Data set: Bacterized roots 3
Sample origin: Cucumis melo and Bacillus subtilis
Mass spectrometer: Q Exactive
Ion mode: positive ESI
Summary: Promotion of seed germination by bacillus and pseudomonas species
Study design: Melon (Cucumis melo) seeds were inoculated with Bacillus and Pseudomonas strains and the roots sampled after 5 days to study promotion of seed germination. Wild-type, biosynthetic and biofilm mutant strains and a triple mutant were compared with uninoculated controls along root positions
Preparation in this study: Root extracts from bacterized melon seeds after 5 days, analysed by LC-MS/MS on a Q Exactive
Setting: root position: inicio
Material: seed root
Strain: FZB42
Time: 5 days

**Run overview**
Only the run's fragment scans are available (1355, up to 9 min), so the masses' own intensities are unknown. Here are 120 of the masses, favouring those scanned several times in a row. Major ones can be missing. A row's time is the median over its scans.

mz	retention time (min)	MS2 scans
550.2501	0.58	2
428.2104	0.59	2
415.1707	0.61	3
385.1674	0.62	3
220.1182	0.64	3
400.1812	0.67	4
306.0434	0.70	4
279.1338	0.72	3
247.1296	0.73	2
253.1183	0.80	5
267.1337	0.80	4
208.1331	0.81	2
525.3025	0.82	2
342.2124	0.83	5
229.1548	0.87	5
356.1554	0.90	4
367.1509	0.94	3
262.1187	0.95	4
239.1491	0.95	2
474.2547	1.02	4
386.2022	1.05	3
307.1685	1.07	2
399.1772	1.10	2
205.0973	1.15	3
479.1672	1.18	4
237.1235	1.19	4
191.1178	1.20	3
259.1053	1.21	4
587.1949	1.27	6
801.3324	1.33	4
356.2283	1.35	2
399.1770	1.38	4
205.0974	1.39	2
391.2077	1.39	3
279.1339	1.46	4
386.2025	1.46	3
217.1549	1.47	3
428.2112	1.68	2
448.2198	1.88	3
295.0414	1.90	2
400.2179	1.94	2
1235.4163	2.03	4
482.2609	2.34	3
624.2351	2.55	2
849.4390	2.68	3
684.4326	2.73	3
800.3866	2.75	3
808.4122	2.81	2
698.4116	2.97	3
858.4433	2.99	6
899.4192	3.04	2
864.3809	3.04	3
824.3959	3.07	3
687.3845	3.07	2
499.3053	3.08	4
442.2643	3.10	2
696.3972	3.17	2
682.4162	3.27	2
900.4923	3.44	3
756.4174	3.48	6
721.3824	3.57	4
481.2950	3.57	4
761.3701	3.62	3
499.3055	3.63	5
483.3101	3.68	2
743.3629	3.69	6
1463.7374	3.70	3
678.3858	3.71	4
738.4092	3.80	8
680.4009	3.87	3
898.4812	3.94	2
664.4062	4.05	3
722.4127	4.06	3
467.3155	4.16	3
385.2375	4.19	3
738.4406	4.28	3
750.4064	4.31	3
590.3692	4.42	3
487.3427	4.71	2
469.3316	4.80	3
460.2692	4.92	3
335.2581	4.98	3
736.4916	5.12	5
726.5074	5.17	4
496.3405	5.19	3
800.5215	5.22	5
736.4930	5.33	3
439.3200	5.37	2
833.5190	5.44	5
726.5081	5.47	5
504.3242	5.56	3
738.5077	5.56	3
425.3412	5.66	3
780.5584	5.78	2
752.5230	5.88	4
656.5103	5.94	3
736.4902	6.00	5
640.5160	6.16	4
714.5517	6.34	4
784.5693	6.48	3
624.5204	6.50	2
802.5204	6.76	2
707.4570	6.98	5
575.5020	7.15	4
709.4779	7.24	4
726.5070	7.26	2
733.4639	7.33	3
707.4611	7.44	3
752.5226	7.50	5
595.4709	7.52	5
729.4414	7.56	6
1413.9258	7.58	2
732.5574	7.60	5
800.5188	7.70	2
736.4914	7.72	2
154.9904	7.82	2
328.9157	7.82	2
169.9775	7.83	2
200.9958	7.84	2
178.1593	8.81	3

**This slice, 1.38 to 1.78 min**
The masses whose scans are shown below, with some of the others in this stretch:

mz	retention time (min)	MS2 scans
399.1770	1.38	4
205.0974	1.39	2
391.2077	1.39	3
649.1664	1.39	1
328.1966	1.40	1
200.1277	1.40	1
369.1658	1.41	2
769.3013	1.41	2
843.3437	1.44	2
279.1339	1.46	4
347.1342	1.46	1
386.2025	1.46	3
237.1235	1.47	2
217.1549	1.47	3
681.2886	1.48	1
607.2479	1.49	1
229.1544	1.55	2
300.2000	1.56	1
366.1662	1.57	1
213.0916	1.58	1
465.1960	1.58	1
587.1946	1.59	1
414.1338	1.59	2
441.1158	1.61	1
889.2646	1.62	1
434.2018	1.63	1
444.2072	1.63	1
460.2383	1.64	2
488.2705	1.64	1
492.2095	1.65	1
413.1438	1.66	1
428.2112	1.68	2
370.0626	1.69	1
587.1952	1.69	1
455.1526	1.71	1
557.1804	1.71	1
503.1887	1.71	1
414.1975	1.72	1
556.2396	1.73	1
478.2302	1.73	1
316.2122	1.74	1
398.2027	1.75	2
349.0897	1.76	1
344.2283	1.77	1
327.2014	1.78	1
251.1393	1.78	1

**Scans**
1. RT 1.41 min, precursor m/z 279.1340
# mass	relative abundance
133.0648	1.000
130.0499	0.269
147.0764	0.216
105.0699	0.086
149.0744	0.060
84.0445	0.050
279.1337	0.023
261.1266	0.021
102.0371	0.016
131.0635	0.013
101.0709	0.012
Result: The ion is C14H19N2O4+.
Annotated peaks:
84.0445: C4H6NO+
105.0699: C8H9+
130.0499: C5H8NO3+
133.0648: C9H9O+
147.0764: C5H11N2O3+
279.1337: C14H19N2O4+ (precursor)

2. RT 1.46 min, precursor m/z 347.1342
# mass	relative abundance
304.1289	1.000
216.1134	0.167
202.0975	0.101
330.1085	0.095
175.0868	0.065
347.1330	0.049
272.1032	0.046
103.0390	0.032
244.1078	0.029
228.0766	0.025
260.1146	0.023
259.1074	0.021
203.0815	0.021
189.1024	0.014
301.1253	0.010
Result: The ion is C16H19N4O5+.
Annotated peaks:
175.0868: C10H11N2O+
202.0975: C11H12N3O+
216.1134: C12H14N3O+
272.1032: C14H14N3O3+
304.1289: C15H18N3O4+
330.1085: C16H16N3O5+
347.1330: C16H19N4O5+ (precursor)

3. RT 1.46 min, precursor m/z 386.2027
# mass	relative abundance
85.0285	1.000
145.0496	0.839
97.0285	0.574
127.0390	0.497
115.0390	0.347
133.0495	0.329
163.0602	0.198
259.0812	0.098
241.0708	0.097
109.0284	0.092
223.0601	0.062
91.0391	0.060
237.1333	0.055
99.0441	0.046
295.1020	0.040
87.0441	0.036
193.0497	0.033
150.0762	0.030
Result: Likely formula C15H28O10 ([M+NH4]+, ion C15H32NO10+).
Annotated peaks:
85.0285: C4H5O2+
91.0391: C3H7O3+
97.0285: C5H5O2+
99.0441: C5H7O2+
109.0284: C6H5O2+
115.0390: C5H7O3+
127.0390: C6H7O3+
133.0495: C5H9O4+
145.0496: C6H9O4+
163.0602: C6H11O5+
237.1333: C10H21O6+
Chance of each structure for C15H28O10 [M+NH4]+:
7% CCCCOC1OC(COC2OCC(O)C(O)C2O)C(O)C(O)C1O (in silico)
5% CCC(C)OC1OC(COC2OCC(O)C(O)C2O)C(O)C(O)C1O (in silico)
4% CC(C)COC1OC(COC2OCC(O)C(O)C2O)C(O)C(O)C1O (in silico)
84% none of these

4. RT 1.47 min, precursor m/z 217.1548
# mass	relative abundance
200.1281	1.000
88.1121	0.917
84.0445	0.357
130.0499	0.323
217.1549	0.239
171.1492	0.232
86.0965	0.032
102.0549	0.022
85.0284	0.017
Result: Likely formula C10H20N2O3 ([M+H]+, ion C10H21N2O3+). Likely class: Carboxylic acids and derivatives.
Annotated peaks:
84.0445: C4H6NO+
88.1121: C5H14N+
130.0499: C5H8NO3+
171.1492: C9H19N2O+
200.1281: C10H18NO3+
217.1549: C10H21N2O3+ (precursor)
Chance of each structure for C10H20N2O3 [M+H]+:
17% 2-amino-5-oxo-5-(pentylamino)pentanoic acid, CCCCCNC(=O)CCC(N)C(=O)O
8% CC(C)CCNC(=O)CCC(N)C(=O)O (in silico)
5% 2-amino-5-(2-methylbutylamino)-5-oxopentanoic acid, CCC(C)CNC(=O)CCC(N)C(=O)O (in silico)
70% none of these

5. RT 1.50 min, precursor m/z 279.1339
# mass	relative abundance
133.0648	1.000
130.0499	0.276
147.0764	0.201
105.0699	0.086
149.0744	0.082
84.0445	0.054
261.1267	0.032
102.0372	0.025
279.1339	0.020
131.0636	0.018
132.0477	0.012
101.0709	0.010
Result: The ion is C14H19N2O4+. Likely class: Carboxylic acids and derivatives.
Annotated peaks:
84.0445: C4H6NO+
105.0699: C8H9+
130.0499: C5H8NO3+
133.0648: C9H9O+
147.0764: C5H11N2O3+
279.1339: C14H19N2O4+ (precursor)

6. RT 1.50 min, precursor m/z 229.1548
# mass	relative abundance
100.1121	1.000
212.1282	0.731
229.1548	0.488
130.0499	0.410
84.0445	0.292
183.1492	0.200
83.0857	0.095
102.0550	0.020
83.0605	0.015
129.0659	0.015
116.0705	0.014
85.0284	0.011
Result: Likely formula C11H20N2O3 ([M+H]+, ion C11H21N2O3+).
Annotated peaks:
83.0857: C6H11+
84.0445: C4H6NO+
100.1121: C6H14N+
130.0499: C5H8NO3+
183.1492: C10H19N2O+
212.1282: C11H18NO3+
229.1548: C11H21N2O3+ (precursor)
Chance of each structure for C11H20N2O3 [M+H]+:
49% 2-amino-5-(cyclohexylamino)-5-oxopentanoic acid, NC(CCC(=O)NC1CCCCC1)C(=O)O
51% none of these

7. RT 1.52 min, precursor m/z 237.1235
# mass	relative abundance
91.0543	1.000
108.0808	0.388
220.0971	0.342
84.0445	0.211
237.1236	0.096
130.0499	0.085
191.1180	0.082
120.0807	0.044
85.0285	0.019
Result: The ion is C12H17N2O3+.
Annotated peaks:
84.0445: C4H6NO+
91.0543: C7H7+
108.0808: C7H10N+
120.0807: C8H10N+
130.0499: C5H8NO3+
191.1180: C11H15N2O+
220.0971: C12H14NO3+
237.1236: C12H17N2O3+ (precursor)

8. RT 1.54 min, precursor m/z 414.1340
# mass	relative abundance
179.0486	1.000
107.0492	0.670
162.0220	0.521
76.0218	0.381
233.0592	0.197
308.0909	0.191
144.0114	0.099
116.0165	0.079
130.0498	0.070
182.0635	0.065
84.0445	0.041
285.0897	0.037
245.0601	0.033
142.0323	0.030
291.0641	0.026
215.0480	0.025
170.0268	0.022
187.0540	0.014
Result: Tentatively S-(4-Hydroxybenzyl)glutathione, NC(CCC(=O)NC(CSCc1ccc(O)cc1)C(=O)NCC(=O)O)C(=O)O or a related isomer (C17H23N3O7S, [M+H]+). Likely class: Carboxylic acids and derivatives.
Annotated peaks:
76.0218: C2H6NS+
84.0445: C4H6NO+
107.0492: C7H7O+
116.0165: C4H6NOS+
130.0498: C5H8NO3+
144.0114: C5H6NO2S+
162.0220: C5H8NO3S+
182.0635: C9H12NOS+
308.0909: C10H18N3O6S+
Chance of each structure for C17H23N3O7S [M+H]+:
17% S-(4-Hydroxybenzyl)glutathione, NC(CCC(=O)NC(CSCc1ccc(O)cc1)C(=O)NCC(=O)O)C(=O)O
3% NC(CCC(=O)NC(CSCc1ccccc1O)C(=O)NCC(=O)O)C(=O)O
80% none of these

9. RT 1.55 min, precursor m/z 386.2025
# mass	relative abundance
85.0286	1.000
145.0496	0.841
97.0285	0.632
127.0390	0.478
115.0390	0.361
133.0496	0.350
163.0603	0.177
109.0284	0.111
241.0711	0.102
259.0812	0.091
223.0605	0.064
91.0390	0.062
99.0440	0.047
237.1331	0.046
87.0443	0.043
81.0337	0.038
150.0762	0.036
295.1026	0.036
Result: Likely formula C15H28O10 ([M+NH4]+, ion C15H32NO10+).
Annotated peaks:
85.0286: C4H5O2+
87.0443: C4H7O2+
91.0390: C3H7O3+
97.0285: C5H5O2+
99.0440: C5H7O2+
109.0284: C6H5O2+
115.0390: C5H7O3+
127.0390: C6H7O3+
133.0496: C5H9O4+
145.0496: C6H9O4+
163.0603: C6H11O5+
237.1331: C10H21O6+
Chance of each structure for C15H28O10 [M+NH4]+:
7% CCCCOC1OC(COC2OCC(O)C(O)C2O)C(O)C(O)C1O (in silico)
5% CCC(C)OC1OC(COC2OCC(O)C(O)C2O)C(O)C(O)C1O (in silico)
4% CC(C)COC1OC(COC2OCC(O)C(O)C2O)C(O)C(O)C1O (in silico)
84% none of these

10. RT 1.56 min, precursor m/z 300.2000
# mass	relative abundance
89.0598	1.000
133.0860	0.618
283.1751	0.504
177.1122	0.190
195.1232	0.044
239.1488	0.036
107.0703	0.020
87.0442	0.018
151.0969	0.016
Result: Best structure, with high confidence: Hexaethylene glycol, OCCOCCOCCOCCOCCOCCO (C12H26O7, [M+NH4]+).
Annotated peaks:
89.0598: C4H9O2+ (piece *CCOCCO)
133.0860: C6H13O3+ (piece *CCOCCOCCO)
195.1232: C8H19O5+ (piece *OCCOCCOCCOCCO)
283.1751: C12H27O7+
Chance of each structure for C12H26O7 [M+NH4]+:
95% Hexaethylene glycol, OCCOCCOCCOCCOCCOCCO
5% none of these

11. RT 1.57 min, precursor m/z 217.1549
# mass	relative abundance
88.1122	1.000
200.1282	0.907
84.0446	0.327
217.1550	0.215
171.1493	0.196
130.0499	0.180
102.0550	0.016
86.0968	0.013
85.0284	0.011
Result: Likely formula C10H20N2O3 ([M+H]+, ion C10H21N2O3+).
Annotated peaks:
84.0446: C4H6NO+
88.1122: C5H14N+
130.0499: C5H8NO3+
171.1493: C9H19N2O+
200.1282: C10H18NO3+
217.1550: C10H21N2O3+ (precursor)
Chance of each structure for C10H20N2O3 [M+H]+:
17% 2-amino-5-oxo-5-(pentylamino)pentanoic acid, CCCCCNC(=O)CCC(N)C(=O)O
8% CC(C)CCNC(=O)CCC(N)C(=O)O (in silico)
5% 2-amino-5-(2-methylbutylamino)-5-oxopentanoic acid, CCC(C)CNC(=O)CCC(N)C(=O)O (in silico)
70% none of these

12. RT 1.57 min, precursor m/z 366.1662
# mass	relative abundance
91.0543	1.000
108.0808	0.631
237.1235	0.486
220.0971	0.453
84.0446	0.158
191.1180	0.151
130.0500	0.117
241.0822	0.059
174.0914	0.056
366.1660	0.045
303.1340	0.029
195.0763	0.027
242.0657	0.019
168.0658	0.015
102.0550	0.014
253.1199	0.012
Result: Likely formula C17H23N3O6 ([M+H]+, ion C17H24N3O6+).
Annotated peaks:
84.0446: C4H6NO+
91.0543: C7H7+
108.0808: C7H10N+
130.0500: C5H8NO3+
174.0914: C11H12NO+
191.1180: C11H15N2O+
220.0971: C12H14NO3+
237.1235: C12H17N2O3+
241.0822: C10H13N2O5+
366.1660: C17H24N3O6+ (precursor)
Chance of each structure for C17H23N3O6 [M+H]+:
23% NC(CCC(=O)NC(CCC(=O)NCc1ccccc1)C(=O)O)C(=O)O (in silico)
77% none of these

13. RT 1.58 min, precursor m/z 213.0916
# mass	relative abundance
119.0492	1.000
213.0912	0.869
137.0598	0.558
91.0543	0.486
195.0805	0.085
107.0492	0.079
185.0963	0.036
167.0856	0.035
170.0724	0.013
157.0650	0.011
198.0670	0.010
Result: The ion is C14H13O2+.
Annotated peaks:
91.0543: C7H7+
107.0492: C7H7O+
119.0492: C8H7O+
137.0598: C8H9O2+
195.0805: C14H11O+
213.0912: C14H13O2+ (precursor)

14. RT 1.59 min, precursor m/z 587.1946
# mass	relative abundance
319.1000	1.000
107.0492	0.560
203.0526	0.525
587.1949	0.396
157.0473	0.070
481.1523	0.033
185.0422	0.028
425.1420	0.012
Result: Likely formula C24H36O15 ([M+Na]+, ion C24H36NaO15+).
Annotated peaks:
107.0492: C7H7O+
157.0473: C5H10NaO4+
203.0526: C6H12NaO6+
319.1000: C11H20NaO9+
587.1949: C24H36NaO15+ (precursor)
Chance of each structure for C24H36O15 [M+Na]+:
45% CC(C)(OC1OC(CO)C(O)C(O)C1O)C(O)C(=O)OCc1ccc(OC2OC(CO)C(O)C(O)C2O)cc1
3% CC(C)(O)C(OC1OC(CO)C(O)C(O)C1O)C(=O)OCc1ccc(OC2OC(CO)C(O)C(O)C2O)cc1 (in silico)
52% none of these

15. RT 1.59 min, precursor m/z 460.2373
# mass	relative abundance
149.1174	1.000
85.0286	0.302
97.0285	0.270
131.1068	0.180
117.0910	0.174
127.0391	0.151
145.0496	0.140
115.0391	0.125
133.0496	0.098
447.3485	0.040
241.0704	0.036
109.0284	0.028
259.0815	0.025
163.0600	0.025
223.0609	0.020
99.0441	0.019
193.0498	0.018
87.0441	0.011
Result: Likely formula C18H34O12 ([M+NH4]+, ion C18H38NO12+).
Annotated peaks:
85.0286: C4H5O2+
97.0285: C5H5O2+
115.0391: C5H7O3+
117.0910: C6H13O2+
127.0391: C6H7O3+
131.1068: C7H15O2+
133.0496: C5H9O4+
145.0496: C6H9O4+
149.1174: C7H17O3+

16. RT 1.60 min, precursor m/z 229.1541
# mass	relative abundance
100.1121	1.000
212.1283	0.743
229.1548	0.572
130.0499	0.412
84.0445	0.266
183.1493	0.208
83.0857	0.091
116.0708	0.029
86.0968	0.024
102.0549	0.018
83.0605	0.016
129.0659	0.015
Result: Likely formula C11H20N2O3 ([M+H]+, ion C11H21N2O3+).
Annotated peaks:
83.0857: C6H11+
84.0445: C4H6NO+
100.1121: C6H14N+
130.0499: C5H8NO3+
183.1493: C10H19N2O+
212.1283: C11H18NO3+
229.1548: C11H21N2O3+ (precursor)
Chance of each structure for C11H20N2O3 [M+H]+:
49% 2-amino-5-(cyclohexylamino)-5-oxopentanoic acid, NC(CCC(=O)NC1CCCCC1)C(=O)O
51% none of these

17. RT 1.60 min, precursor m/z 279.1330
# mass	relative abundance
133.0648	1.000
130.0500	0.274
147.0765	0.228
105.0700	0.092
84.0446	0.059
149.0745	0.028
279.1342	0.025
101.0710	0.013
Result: Likely formula C14H18N2O4 ([M+H]+, ion C14H19N2O4+). Likely class: Carboxylic acids and derivatives.
Annotated peaks:
84.0446: C4H6NO+
105.0700: C8H9+
130.0500: C5H8NO3+
133.0648: C9H9O+
147.0765: C5H11N2O3+
279.1342: C14H19N2O4+ (precursor)
Chance of each structure for C14H18N2O4 [M+H]+:
8% NC(=O)CCC(NCC=Cc1ccc(O)cc1)C(=O)O (in silico)
5% NC(CCC(=O)NC1CCOc2ccccc21)C(=O)O (in silico)
87% none of these

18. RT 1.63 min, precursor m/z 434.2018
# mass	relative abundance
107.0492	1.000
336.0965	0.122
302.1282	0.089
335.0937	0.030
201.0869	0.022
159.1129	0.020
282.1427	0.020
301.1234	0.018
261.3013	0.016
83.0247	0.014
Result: Tentatively CCC(C)(O)C(O)C(=O)OCc1ccc(OC2OC(CO)C(O)C(O)C2O)cc1 or a related isomer (C19H28O10, [M+NH4]+).
Annotated peaks:
107.0492: C7H7O+
Chance of each structure for C19H28O10 [M+NH4]+:
44% CCC(C)(O)C(O)C(=O)OCc1ccc(OC2OC(CO)C(O)C(O)C2O)cc1
56% none of these

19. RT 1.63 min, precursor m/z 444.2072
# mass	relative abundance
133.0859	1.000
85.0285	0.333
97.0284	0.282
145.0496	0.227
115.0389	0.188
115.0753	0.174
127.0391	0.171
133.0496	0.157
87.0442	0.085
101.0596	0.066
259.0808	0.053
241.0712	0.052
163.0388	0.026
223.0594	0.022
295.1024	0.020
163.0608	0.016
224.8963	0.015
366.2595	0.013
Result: Likely formula C17H30O12 ([M+NH4]+, ion C17H34NO12+). Likely class: Fatty Acyls.
Annotated peaks:
85.0285: C4H5O2+
87.0442: C4H7O2+
97.0284: C5H5O2+
101.0596: C5H9O2+
115.0389: C5H7O3+
115.0753: C6H11O2+
127.0391: C6H7O3+
133.0496: C5H9O4+
133.0859: C6H13O3+
145.0496: C6H9O4+
241.0712: C11H13O6+

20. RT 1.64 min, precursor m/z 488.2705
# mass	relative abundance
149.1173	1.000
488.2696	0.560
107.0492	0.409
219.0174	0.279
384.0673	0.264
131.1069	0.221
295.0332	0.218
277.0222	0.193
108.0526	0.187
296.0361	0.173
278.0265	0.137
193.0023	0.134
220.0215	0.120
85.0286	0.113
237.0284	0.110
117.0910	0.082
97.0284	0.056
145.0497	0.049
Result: The ion is C20H42NO12+.
Annotated peaks:
85.0286: C4H5O2+
97.0284: C5H5O2+
107.0492: C7H7O+
117.0910: C6H13O2+
131.1069: C7H15O2+
145.0497: C6H9O4+
149.1173: C7H17O3+
488.2696: C20H42NO12+ (precursor)

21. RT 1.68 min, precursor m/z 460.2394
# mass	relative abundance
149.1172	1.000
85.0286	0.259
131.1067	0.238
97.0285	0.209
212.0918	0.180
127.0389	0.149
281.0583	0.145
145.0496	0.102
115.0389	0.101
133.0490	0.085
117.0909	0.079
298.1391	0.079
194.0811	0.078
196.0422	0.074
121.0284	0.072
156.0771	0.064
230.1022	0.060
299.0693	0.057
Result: Likely formula C18H34O12 ([M+NH4]+, ion C18H38NO12+).
Annotated peaks:
85.0286: C4H5O2+
97.0285: C5H5O2+
115.0389: C5H7O3+
117.0909: C6H13O2+
121.0284: C7H5O2+
127.0389: C6H7O3+
131.1067: C7H15O2+
133.0490: C5H9O4+
145.0496: C6H9O4+
149.1172: C7H17O3+
194.0811: C10H12NO3+
212.0918: C10H14NO4+
230.1022: C10H16NO5+

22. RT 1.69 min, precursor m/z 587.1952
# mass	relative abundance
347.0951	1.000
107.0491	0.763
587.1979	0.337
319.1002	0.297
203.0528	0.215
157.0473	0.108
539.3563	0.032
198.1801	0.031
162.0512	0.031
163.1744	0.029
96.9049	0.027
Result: Likely formula C24H36O15 ([M+Na]+, ion C24H36NaO15+). Likely class: Organooxygen compounds.
Annotated peaks:
107.0491: C7H7O+
157.0473: C5H10NaO4+
203.0528: C6H12NaO6+
319.1002: C11H20NaO9+
347.0951: C12H20NaO10+
587.1979: C24H36NaO15+ (precursor)

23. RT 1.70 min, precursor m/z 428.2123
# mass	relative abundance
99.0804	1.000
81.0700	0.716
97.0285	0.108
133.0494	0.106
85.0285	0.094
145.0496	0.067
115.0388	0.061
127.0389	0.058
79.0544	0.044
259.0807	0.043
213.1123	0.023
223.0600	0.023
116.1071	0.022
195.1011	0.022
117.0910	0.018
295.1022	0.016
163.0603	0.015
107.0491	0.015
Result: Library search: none. Tentative formulas, best first: C17H34NO11+ 0.79; C21H34NO6S+ 0.08. Top candidate: [M+NH4]+ of C17H30O11. Under C17H34NO11+: assigned ions: 145.0496 C6H9O4+, 133.0494 C5H9O4+, 127.0389 C6H7O3+, 115.0388 C5H7O3+, 99.0804 C6H11O+, 97.0285 C5H5O2+, 85.0285 C4H5O2+, 81.0700 C6H9+, 79.0544 C6H7+.

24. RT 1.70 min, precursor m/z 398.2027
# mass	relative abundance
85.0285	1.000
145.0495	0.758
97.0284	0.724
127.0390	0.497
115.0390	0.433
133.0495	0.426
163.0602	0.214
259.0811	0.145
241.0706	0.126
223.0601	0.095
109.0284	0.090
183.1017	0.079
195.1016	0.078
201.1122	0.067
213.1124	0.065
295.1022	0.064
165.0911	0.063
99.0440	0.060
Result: Tentatively C=C(C)CCOC1OC(COC2OCC(O)C(O)C2O)C(O)C(O)C1O or a related isomer (C16H28O10, [M+NH4]+).
Annotated peaks:
85.0285: C4H5O2+
97.0284: C5H5O2+
99.0440: C5H7O2+
109.0284: C6H5O2+
115.0390: C5H7O3+
127.0390: C6H7O3+
133.0495: C5H9O4+
145.0495: C6H9O4+
163.0602: C6H11O5+
165.0911: C10H13O2+
183.1017: C10H15O3+
195.1016: C11H15O3+
201.1122: C10H17O4+
213.1124: C11H17O4+
295.1022: C11H19O9+
Chance of each structure for C16H28O10 [M+NH4]+:
8% C=C(C)CCOC1OC(COC2OCC(O)C(O)C2O)C(O)C(O)C1O
5% C=C(C)CCOC1OC(COC2OC(CO)C(O)C2O)C(O)C(O)C1O
5% CCC=CCOC1OC(COC2OCC(O)C(O)C2O)C(O)C(O)C1O
82% none of these

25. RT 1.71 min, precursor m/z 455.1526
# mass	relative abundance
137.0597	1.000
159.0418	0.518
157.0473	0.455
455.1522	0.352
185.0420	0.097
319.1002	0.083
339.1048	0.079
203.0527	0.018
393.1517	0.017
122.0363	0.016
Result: Likely formula C19H28O11 ([M+Na]+, ion C19H28NaO11+).
Annotated peaks:
137.0597: C8H9O2+
157.0473: C5H10NaO4+
159.0418: C8H8NaO2+
185.0420: C6H10NaO5+
319.1002: C11H20NaO9+
339.1048: C14H20NaO8+
455.1522: C19H28NaO11+ (precursor)

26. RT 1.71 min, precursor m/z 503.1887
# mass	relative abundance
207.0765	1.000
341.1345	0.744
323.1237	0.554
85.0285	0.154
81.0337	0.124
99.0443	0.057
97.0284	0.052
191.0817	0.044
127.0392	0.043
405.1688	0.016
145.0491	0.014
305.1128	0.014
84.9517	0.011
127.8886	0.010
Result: Likely formula C21H30N2O12 ([M+H]+, ion C21H31N2O12+).
Annotated peaks:
81.0337: C5H5O+
85.0285: C4H5O2+
97.0284: C5H5O2+
99.0443: C5H7O2+
127.0392: C6H7O3+
191.0817: C10H11N2O2+
207.0765: C10H11N2O3+
323.1237: C15H19N2O6+
341.1345: C15H21N2O7+

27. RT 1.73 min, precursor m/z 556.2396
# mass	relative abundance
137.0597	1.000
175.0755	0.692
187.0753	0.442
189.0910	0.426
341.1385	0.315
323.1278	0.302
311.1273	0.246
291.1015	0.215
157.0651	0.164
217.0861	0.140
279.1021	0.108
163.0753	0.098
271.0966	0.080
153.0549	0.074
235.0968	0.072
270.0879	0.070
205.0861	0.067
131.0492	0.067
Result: C26H34O12, [M+NH4]+, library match (level 2). SMILES COc1cc(C(O)C2COC(c3ccc(OC4OC(CO)C(O)C(O)C4O)c(OC)c3)C2CO)ccc1O Isomers are not excluded.
Annotated peaks:
137.0597: C8H9O2+
153.0549: C8H9O3+
157.0651: C11H9O+
163.0753: C10H11O2+
175.0755: C11H11O2+
187.0753: C12H11O2+
189.0910: C12H13O2+
205.0861: C12H13O3+
217.0861: C13H13O3+
271.0966: C16H15O4+
279.1021: C18H15O3+
291.1015: C19H15O3+

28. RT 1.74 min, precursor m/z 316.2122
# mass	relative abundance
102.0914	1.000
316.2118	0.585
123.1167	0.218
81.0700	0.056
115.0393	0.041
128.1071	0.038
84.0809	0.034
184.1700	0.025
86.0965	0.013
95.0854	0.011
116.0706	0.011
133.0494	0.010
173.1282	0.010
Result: Likely formula C16H29NO5 ([M+H]+, ion C16H30NO5+).
Annotated peaks:
81.0700: C6H9+
102.0914: C5H12NO+
115.0393: C5H7O3+
123.1167: C9H15+
316.2118: C16H30NO5+ (precursor)
Chance of each structure for C16H29NO5 [M+H]+:
11% COC(=O)CCC(=O)OCCN1C(C)(C)CC(O)CC1(C)C
3% CC1(C)CC(OC(=O)CCCC(=O)O)CC(C)(C)N1CCO (in silico)
3% COC(=O)CCC(=O)OC1CC(C)(C)N(CCO)C(C)(C)C1 (in silico)
83% none of these

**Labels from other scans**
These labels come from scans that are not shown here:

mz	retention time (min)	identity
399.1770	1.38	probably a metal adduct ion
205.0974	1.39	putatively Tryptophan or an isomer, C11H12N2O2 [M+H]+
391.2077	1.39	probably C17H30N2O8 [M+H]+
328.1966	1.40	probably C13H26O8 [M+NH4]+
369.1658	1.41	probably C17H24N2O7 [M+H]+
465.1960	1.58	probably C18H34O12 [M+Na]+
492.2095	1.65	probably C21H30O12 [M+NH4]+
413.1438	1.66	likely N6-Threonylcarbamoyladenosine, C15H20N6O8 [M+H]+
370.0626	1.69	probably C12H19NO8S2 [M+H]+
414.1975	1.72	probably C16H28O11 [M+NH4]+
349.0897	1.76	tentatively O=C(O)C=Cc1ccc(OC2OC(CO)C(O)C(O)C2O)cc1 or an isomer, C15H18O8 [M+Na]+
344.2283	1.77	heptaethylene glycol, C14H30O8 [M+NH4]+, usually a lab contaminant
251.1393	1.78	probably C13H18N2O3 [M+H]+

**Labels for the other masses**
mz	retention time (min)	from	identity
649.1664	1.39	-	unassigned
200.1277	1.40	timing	probably [M+H-NH3]+ of the molecule that gives 217.1549 (C10H20N2O3)
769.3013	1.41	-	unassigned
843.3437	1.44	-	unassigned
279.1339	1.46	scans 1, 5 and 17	probably C14H18N2O4 [M+H]+
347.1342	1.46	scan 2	C16H19N4O5+
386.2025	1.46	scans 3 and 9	probably C15H28O10 [M+NH4]+
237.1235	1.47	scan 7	C12H17N2O3+
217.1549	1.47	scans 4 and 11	probably C10H20N2O3 [M+H]+
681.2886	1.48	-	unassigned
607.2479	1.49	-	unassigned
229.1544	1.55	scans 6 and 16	probably C11H20N2O3 [M+H]+
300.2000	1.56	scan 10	Hexaethylene glycol, C12H26O7 [M+NH4]+, usually a lab contaminant
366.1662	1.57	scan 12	probably C17H23N3O6 [M+H]+
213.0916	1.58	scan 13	C14H13O2+
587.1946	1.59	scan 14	probably C24H36O15 [M+Na]+
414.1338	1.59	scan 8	tentatively S-(4-Hydroxybenzyl)glutathione or an isomer, C17H23N3O7S [M+H]+
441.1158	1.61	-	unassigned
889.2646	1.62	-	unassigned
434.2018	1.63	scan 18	tentatively CCC(C)(O)C(O)C(=O)OCc1ccc(OC2OC(CO)C(O)C(O)C2O)cc1 or an isomer, C19H28O10 [M+NH4]+
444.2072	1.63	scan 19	probably C17H30O12 [M+NH4]+
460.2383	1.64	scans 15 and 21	probably C18H34O12 [M+NH4]+
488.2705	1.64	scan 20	C20H42NO12+
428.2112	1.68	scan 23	unassigned
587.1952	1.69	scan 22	probably C24H36O15 [M+Na]+
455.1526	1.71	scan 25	probably C19H28O11 [M+Na]+
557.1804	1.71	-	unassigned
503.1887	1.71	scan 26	probably C21H30N2O12 [M+H]+
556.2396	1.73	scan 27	putatively COc1cc(C(O)C2COC(c3ccc(OC4OC(CO)C(O)C(O)C4O)c(OC)c3)C2CO)ccc1O or an isomer, C26H34O12 [M+NH4]+
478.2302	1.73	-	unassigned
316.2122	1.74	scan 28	probably C16H29NO5 [M+H]+
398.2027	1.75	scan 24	tentatively C=C(C)CCOC1OC(COC2OCC(O)C(O)C2O)C(O)C(O)C1O or an isomer, C16H28O10 [M+NH4]+
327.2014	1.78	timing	probably [M+H]+ of the molecule that gives 344.2283 (heptaethylene glycol), usually a lab contaminant

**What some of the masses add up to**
- At 1.47 min, 2 masses probably come from one molecule, C10H20N2O3: 217.1549 [M+H]+ and 200.1277 [M+H-NH3]+.
- At 1.77 min, 2 masses probably come from one molecule, heptaethylene glycol (C14H30O8), usually a lab contaminant: 344.2283 [M+NH4]+ and 327.2014 [M+H]+.